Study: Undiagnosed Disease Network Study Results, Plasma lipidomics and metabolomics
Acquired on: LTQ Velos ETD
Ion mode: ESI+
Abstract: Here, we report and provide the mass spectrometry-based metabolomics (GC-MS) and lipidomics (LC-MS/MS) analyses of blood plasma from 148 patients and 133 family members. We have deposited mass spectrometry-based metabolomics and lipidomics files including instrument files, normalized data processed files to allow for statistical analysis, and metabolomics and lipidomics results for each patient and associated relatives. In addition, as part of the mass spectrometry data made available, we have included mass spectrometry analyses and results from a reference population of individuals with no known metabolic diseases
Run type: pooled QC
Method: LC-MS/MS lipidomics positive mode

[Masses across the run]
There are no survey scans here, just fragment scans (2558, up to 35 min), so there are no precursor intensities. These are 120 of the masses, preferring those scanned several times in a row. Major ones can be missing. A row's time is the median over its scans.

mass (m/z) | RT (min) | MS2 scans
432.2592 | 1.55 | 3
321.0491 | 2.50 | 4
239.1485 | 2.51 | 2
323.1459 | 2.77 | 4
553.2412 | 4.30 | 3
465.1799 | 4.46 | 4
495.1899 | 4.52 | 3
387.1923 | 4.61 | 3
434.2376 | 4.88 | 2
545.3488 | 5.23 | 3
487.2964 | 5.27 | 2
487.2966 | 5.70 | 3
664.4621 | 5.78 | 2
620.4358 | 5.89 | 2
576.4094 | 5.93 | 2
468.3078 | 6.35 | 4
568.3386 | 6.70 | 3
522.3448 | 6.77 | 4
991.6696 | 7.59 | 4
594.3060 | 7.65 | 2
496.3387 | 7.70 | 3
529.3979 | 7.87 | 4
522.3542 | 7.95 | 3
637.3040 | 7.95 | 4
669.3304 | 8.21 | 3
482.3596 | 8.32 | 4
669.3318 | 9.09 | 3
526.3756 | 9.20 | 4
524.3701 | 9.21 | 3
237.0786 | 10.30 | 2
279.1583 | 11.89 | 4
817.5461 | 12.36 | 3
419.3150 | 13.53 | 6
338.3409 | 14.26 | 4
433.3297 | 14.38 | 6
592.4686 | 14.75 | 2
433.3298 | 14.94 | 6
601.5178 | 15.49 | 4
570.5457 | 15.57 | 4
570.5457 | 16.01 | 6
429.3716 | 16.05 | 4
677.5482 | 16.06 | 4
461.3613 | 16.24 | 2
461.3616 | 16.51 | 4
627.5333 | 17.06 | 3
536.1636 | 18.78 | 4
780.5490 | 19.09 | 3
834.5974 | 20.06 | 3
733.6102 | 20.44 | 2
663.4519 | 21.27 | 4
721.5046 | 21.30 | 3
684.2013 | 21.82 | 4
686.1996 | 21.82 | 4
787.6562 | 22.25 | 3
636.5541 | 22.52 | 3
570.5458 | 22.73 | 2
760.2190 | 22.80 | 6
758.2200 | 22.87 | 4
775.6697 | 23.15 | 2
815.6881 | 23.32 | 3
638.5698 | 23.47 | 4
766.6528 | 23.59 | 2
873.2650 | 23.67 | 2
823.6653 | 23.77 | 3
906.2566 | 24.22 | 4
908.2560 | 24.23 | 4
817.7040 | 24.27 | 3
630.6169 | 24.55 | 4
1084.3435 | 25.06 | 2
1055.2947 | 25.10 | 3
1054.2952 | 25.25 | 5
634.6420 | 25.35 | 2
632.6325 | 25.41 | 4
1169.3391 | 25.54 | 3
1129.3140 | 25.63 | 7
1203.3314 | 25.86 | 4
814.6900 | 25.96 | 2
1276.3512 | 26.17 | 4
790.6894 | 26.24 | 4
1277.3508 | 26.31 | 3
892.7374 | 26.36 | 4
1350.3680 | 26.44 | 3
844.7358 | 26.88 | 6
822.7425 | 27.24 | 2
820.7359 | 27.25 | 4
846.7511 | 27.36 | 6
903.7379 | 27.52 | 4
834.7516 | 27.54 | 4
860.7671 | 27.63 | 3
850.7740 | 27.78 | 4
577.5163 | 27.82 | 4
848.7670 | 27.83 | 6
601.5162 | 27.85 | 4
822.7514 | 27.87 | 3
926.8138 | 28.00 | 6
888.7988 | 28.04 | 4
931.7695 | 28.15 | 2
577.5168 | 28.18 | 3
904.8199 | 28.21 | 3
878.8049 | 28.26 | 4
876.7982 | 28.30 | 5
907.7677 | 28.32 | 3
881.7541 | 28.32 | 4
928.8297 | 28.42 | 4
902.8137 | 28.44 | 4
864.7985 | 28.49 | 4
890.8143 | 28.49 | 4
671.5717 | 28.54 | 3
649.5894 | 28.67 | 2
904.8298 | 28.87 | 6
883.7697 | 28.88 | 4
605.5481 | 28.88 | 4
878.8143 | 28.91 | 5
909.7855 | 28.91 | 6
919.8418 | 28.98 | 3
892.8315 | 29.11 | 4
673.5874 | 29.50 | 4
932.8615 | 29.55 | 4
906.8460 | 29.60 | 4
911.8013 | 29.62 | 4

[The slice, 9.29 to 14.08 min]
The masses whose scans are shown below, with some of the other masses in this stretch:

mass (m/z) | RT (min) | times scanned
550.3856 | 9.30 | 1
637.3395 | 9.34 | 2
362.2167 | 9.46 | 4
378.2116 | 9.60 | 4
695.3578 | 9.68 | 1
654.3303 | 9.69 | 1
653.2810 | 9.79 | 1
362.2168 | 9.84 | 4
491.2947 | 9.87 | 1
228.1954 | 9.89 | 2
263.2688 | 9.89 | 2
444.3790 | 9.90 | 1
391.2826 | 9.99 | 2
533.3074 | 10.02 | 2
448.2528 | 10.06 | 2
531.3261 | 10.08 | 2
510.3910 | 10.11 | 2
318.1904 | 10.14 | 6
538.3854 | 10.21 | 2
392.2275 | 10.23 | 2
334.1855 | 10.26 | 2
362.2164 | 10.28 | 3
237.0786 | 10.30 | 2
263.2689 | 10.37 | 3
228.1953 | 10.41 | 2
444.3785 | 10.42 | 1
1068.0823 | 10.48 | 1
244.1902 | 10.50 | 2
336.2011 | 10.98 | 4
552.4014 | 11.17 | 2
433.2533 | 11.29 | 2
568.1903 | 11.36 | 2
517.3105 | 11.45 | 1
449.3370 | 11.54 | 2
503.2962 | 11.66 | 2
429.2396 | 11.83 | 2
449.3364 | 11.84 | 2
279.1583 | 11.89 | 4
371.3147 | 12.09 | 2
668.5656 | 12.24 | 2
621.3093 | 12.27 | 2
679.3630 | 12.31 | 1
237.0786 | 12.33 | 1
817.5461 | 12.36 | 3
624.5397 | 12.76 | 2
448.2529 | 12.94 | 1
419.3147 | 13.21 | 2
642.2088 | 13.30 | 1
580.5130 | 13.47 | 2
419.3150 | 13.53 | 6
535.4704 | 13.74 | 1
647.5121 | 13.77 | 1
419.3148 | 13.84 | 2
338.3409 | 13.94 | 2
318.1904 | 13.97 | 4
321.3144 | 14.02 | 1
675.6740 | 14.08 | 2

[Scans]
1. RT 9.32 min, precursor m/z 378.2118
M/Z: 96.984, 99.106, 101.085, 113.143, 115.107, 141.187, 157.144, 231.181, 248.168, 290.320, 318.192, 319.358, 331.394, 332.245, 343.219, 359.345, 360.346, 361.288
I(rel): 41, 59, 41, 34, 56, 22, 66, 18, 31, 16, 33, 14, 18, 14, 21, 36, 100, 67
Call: Precursor loses C2H4O2 to 318.192. Small ions: 157.144 C7H17N4+.

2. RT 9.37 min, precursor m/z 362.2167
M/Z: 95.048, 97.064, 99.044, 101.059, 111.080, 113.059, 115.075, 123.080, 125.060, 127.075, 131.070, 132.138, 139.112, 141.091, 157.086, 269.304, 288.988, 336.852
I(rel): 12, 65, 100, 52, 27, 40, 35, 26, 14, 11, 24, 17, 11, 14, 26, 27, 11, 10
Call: Ion C17H32NO7+, likely [M+NH4]+ of C17H28O7; structure open.
Peak formulas, by exact mass: 95.048 C6H7O+; 97.064 C6H9O+; 99.044 C5H7O2+; 101.059 C5H9O2+; 111.080 C7H11O+; 113.059 C6H9O2+; 115.075 C6H11O2+; 123.080 C8H11O+; 125.060 C7H9O2+; 127.075 C7H11O2+; 131.070 C6H11O3+; 139.112 C9H15O+; 141.091 C8H13O2+; 157.086 C8H13O3+

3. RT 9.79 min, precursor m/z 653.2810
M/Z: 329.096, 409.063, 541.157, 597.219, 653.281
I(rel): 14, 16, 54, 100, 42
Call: Precursor loses C4H8 to 597.219. Formula candidates: C29H49O14S+, score 0.27; C36H42N2NaO8+, score 0.19.

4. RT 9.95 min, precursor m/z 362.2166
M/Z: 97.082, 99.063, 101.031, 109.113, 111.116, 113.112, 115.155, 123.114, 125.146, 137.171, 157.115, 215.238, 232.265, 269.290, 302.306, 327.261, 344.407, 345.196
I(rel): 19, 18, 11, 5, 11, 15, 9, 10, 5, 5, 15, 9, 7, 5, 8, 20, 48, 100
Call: Ion formula C17H32NO7+; adduct and structure open. This scan alone may not settle the call.

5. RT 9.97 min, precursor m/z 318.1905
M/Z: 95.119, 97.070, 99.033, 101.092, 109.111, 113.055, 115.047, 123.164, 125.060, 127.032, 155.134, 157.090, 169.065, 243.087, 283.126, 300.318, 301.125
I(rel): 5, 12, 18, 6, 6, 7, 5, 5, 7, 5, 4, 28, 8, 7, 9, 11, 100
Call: Ion formula C15H28NO6+; adduct and structure open. This scan alone may not settle the call. Much of the strong signal is not assigned to this ion.

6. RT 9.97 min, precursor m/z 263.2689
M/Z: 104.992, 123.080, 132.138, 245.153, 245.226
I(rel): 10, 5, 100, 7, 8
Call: Ion formula probably C14H35N2O2+.
Peak formulas, by exact mass: 132.138 C7H18NO+

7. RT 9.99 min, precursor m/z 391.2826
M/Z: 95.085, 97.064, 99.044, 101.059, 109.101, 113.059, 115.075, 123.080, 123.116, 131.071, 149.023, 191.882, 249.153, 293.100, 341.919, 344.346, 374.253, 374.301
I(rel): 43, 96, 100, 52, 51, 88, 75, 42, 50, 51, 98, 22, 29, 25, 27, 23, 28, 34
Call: Ion C24H39O4+, likely [M+H]+ of C24H38O4; structure open.
Peak formulas, by exact mass: 95.085 C7H11+; 97.064 C6H9O+; 99.044 C5H7O2+; 101.059 C5H9O2+; 109.101 C8H13+; 113.059 C6H9O2+; 115.075 C6H11O2+; 123.080 C8H11O+; 123.116 C9H15+; 131.071 C6H11O3+; 149.023 C8H5O3+

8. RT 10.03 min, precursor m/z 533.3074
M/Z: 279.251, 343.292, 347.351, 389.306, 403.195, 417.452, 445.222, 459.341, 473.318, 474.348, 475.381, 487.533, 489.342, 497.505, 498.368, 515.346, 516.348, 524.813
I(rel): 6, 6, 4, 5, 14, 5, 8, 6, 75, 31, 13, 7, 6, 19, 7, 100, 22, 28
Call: Ion formula probably C28H46NaO8+. This scan alone may not settle the call. Much of the strong signal is not assigned to this ion.

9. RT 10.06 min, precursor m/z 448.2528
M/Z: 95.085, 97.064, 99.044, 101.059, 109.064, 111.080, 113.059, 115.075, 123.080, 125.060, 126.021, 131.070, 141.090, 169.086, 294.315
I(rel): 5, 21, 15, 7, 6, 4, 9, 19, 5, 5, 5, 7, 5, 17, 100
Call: Small ions: 131.070 C6H11O3+, 125.060 C7H9O2+, 123.080 C8H11O+, 115.075 C6H11O2+, 113.059 C6H9O2+, 109.064 C7H9O+, 101.059 C5H9O2+, 99.044 C5H7O2+, 97.064 C6H9O+, 95.085 C7H11+.

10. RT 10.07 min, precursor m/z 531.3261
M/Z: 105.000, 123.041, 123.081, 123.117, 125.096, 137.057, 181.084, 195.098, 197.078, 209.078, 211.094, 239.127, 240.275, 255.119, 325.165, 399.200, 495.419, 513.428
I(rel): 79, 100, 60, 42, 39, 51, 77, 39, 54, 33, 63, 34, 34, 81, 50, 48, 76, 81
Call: Small ions: 125.096 C8H13O+, 123.117 C9H15+, 123.081 C8H11O+.

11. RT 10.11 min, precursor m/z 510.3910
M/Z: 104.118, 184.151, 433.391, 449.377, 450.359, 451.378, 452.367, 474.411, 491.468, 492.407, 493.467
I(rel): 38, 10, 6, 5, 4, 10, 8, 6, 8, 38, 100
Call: Ion formula C26H57NO6P+; adduct and structure open. This scan alone may not settle the call. Much of the strong signal is not assigned to this ion.

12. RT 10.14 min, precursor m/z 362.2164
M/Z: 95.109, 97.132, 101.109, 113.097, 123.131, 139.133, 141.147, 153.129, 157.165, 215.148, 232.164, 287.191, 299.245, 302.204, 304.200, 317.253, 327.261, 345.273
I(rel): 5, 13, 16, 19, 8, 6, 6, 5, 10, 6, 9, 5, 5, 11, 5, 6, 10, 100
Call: Ion formula C17H32NO7+; adduct and structure open. This scan alone may not settle the call.

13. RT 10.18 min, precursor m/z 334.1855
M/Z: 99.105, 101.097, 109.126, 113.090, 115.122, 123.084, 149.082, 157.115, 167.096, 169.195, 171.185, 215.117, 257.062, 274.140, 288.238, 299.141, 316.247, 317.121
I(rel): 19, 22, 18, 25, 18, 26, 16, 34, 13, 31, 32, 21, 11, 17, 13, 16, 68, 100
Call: Ion formula C15H28NO7+; adduct and structure open. This scan alone may not settle the call.

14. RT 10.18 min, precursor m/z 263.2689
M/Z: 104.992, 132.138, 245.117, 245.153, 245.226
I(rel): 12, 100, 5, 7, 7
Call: Ion formula probably C14H35N2O2+.
Peak formulas, by exact mass: 132.138 C7H18NO+

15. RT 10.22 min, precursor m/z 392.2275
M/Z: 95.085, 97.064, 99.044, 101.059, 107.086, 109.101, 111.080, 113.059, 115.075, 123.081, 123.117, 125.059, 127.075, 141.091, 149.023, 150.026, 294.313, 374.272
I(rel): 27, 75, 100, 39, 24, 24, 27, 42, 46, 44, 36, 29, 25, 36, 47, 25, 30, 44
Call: Ion formula probably C18H34NO8+.
Peak formulas, by exact mass: 95.085 C7H11+; 97.064 C6H9O+; 99.044 C5H7O2+; 101.059 C5H9O2+; 107.086 C8H11+; 109.101 C8H13+; 111.080 C7H11O+; 113.059 C6H9O2+; 115.075 C6H11O2+; 123.081 C8H11O+; 123.117 C9H15+; 125.059 C7H9O2+; 127.075 C7H11O2+; 141.091 C8H13O2+; 149.023 C8H5O3+

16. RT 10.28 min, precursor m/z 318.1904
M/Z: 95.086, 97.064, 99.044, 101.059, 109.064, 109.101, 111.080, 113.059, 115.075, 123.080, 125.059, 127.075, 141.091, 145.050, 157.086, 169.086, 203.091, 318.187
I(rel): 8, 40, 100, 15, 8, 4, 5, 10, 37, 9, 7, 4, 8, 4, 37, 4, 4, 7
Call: Ion C15H28NO6+, likely [M+NH4]+ of C15H24O6; structure open.
Ranked candidates for C15H24O6 [M+NH4]+: 0.11 CC=COC1C(C2COC(C)(C)O2)OC2OC(C)(C)OC21; 0.89 not listed
Peak formulas, by exact mass: 95.086 C7H11+; 97.064 C6H9O+; 99.044 C5H7O2+; 101.059 C5H9O2+; 109.064 C7H9O+; 109.101 C8H13+; 111.080 C7H11O+; 113.059 C6H9O2+; 115.075 C6H11O2+; 123.080 C8H11O+; 125.059 C7H9O2+; 127.075 C7H11O2+; 141.091 C8H13O2+; 145.050 C6H9O4+; 157.086 C8H13O3+; 169.086 C9H13O3+; 203.091 C9H15O5+; 318.187 C15H28NO6+ precursor

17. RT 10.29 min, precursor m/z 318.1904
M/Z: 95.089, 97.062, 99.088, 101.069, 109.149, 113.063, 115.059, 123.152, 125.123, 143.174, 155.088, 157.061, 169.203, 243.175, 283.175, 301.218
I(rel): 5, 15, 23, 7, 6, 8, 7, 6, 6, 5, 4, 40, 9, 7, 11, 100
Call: Ion formula C15H28NO6+; adduct and structure open. This scan alone may not settle the call. Much of the strong signal is not assigned to this ion.

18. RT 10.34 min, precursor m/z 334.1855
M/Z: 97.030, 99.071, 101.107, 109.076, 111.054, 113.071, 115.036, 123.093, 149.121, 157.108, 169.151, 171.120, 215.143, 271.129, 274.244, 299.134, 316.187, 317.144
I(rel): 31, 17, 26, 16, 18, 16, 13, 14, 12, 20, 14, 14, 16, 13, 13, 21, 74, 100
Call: Ion formula C15H28NO7+; adduct and structure open. This scan alone may not settle the call.

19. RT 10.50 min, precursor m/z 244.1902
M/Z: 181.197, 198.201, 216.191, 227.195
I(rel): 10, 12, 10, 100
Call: Ion formula probably C13H26NO3+. This scan alone may not settle the call. Much of the strong signal is not assigned to this ion.

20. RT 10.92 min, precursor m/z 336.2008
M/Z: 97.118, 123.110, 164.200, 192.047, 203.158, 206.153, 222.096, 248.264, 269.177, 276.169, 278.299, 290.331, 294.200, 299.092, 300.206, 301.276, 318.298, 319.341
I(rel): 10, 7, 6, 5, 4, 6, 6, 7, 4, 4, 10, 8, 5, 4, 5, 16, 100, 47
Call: Ion formula probably C15H30NO7+. Another ion of the same compound would help confirm this.

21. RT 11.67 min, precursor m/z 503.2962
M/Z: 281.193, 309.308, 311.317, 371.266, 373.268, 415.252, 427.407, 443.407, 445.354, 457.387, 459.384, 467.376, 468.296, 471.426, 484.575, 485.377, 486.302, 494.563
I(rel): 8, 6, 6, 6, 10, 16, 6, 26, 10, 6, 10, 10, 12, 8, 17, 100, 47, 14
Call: Ion formula probably C27H44NaO7+.

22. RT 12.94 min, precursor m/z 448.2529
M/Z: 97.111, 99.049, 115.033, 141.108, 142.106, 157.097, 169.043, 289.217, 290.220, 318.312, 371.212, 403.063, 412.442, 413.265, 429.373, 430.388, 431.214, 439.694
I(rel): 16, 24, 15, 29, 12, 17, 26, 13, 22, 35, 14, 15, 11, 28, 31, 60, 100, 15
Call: Unassigned.

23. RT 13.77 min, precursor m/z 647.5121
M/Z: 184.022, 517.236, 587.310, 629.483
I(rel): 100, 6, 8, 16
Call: Ion formula probably C35H72N2O6P+. This scan alone may not settle the call. Much of the strong signal is not assigned to this ion.

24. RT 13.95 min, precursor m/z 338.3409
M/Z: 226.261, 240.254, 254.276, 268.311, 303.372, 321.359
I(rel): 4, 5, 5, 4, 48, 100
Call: Ion formula C22H44NO+; adduct and structure open. This scan alone may not settle the call. Much of the strong signal is not assigned to this ion.

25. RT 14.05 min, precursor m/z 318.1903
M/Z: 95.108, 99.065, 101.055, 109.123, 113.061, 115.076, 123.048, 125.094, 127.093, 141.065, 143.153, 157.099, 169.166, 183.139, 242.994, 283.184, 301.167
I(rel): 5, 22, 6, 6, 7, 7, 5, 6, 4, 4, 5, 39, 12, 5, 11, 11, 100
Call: Ion formula C15H28NO6+; adduct and structure open. This scan alone may not settle the call.

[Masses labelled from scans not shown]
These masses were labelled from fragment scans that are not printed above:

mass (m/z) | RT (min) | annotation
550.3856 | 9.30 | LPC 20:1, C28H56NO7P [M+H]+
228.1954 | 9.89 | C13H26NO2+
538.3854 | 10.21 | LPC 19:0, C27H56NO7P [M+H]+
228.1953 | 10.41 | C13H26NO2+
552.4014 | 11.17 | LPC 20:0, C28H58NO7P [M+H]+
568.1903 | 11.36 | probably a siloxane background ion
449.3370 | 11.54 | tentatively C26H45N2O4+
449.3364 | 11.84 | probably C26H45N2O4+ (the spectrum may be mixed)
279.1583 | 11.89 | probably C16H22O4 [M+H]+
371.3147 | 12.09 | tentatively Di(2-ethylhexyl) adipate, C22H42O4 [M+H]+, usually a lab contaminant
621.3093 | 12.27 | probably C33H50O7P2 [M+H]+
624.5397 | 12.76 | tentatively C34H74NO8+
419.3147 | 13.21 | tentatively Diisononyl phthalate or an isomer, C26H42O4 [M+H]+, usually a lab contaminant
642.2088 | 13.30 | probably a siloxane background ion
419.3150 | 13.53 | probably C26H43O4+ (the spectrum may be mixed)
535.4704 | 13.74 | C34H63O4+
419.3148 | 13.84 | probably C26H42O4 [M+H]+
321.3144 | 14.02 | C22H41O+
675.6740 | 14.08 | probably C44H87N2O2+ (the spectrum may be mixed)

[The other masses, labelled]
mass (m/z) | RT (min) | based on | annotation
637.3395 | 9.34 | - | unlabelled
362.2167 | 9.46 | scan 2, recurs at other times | probably C17H28O7 [M+NH4]+ (perhaps background, or a peak's tail)
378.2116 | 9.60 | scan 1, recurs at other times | unlabelled (perhaps background, or a peak's tail)
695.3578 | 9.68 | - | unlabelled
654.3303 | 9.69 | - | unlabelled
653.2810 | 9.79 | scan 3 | unlabelled
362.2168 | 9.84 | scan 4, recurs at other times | probably C17H32NO7+ (perhaps background, or a peak's tail)
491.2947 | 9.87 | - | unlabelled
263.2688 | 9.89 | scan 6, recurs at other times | tentatively C14H35N2O2+ (perhaps background, or a peak's tail)
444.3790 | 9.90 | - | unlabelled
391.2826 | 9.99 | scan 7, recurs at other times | probably C24H38O4 [M+H]+ (perhaps background, or a peak's tail)
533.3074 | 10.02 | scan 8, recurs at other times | tentatively C28H46NaO8+ (the spectrum may be mixed) (perhaps background, or a peak's tail)
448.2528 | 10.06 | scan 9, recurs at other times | unlabelled (perhaps background, or a peak's tail)
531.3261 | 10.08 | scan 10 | unlabelled
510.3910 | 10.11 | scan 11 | probably C26H57NO6P+ (the spectrum may be mixed)
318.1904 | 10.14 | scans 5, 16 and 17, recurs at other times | probably C15H24O6 [M+NH4]+ (perhaps background, or a peak's tail)
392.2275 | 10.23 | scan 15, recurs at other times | tentatively C18H34NO8+ (perhaps background, or a peak's tail)
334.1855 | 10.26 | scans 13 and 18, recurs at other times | probably C15H28NO7+ (perhaps background, or a peak's tail)
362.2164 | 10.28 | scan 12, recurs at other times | probably C17H32NO7+ (perhaps background, or a peak's tail)
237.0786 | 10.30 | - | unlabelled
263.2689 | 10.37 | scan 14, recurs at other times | tentatively C14H35N2O2+ (perhaps background, or a peak's tail)
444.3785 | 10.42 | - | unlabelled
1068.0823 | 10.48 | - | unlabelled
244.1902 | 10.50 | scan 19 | tentatively C13H26NO3+ (the spectrum may be mixed)
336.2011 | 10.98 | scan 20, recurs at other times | tentatively C15H30NO7+ (perhaps background, or a peak's tail)
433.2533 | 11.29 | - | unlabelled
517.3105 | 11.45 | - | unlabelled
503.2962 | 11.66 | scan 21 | tentatively C27H44NaO7+
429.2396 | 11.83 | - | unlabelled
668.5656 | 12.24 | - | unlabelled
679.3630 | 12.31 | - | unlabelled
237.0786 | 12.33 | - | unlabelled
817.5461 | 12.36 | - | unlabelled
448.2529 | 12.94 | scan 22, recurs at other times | unlabelled (perhaps background, or a peak's tail)
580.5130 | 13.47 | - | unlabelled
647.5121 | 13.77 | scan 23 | tentatively C35H72N2O6P+ (the spectrum may be mixed)
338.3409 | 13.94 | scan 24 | probably C22H44NO+ (the spectrum may be mixed)
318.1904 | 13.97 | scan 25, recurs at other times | probably C15H28NO6+ (perhaps background, or a peak's tail)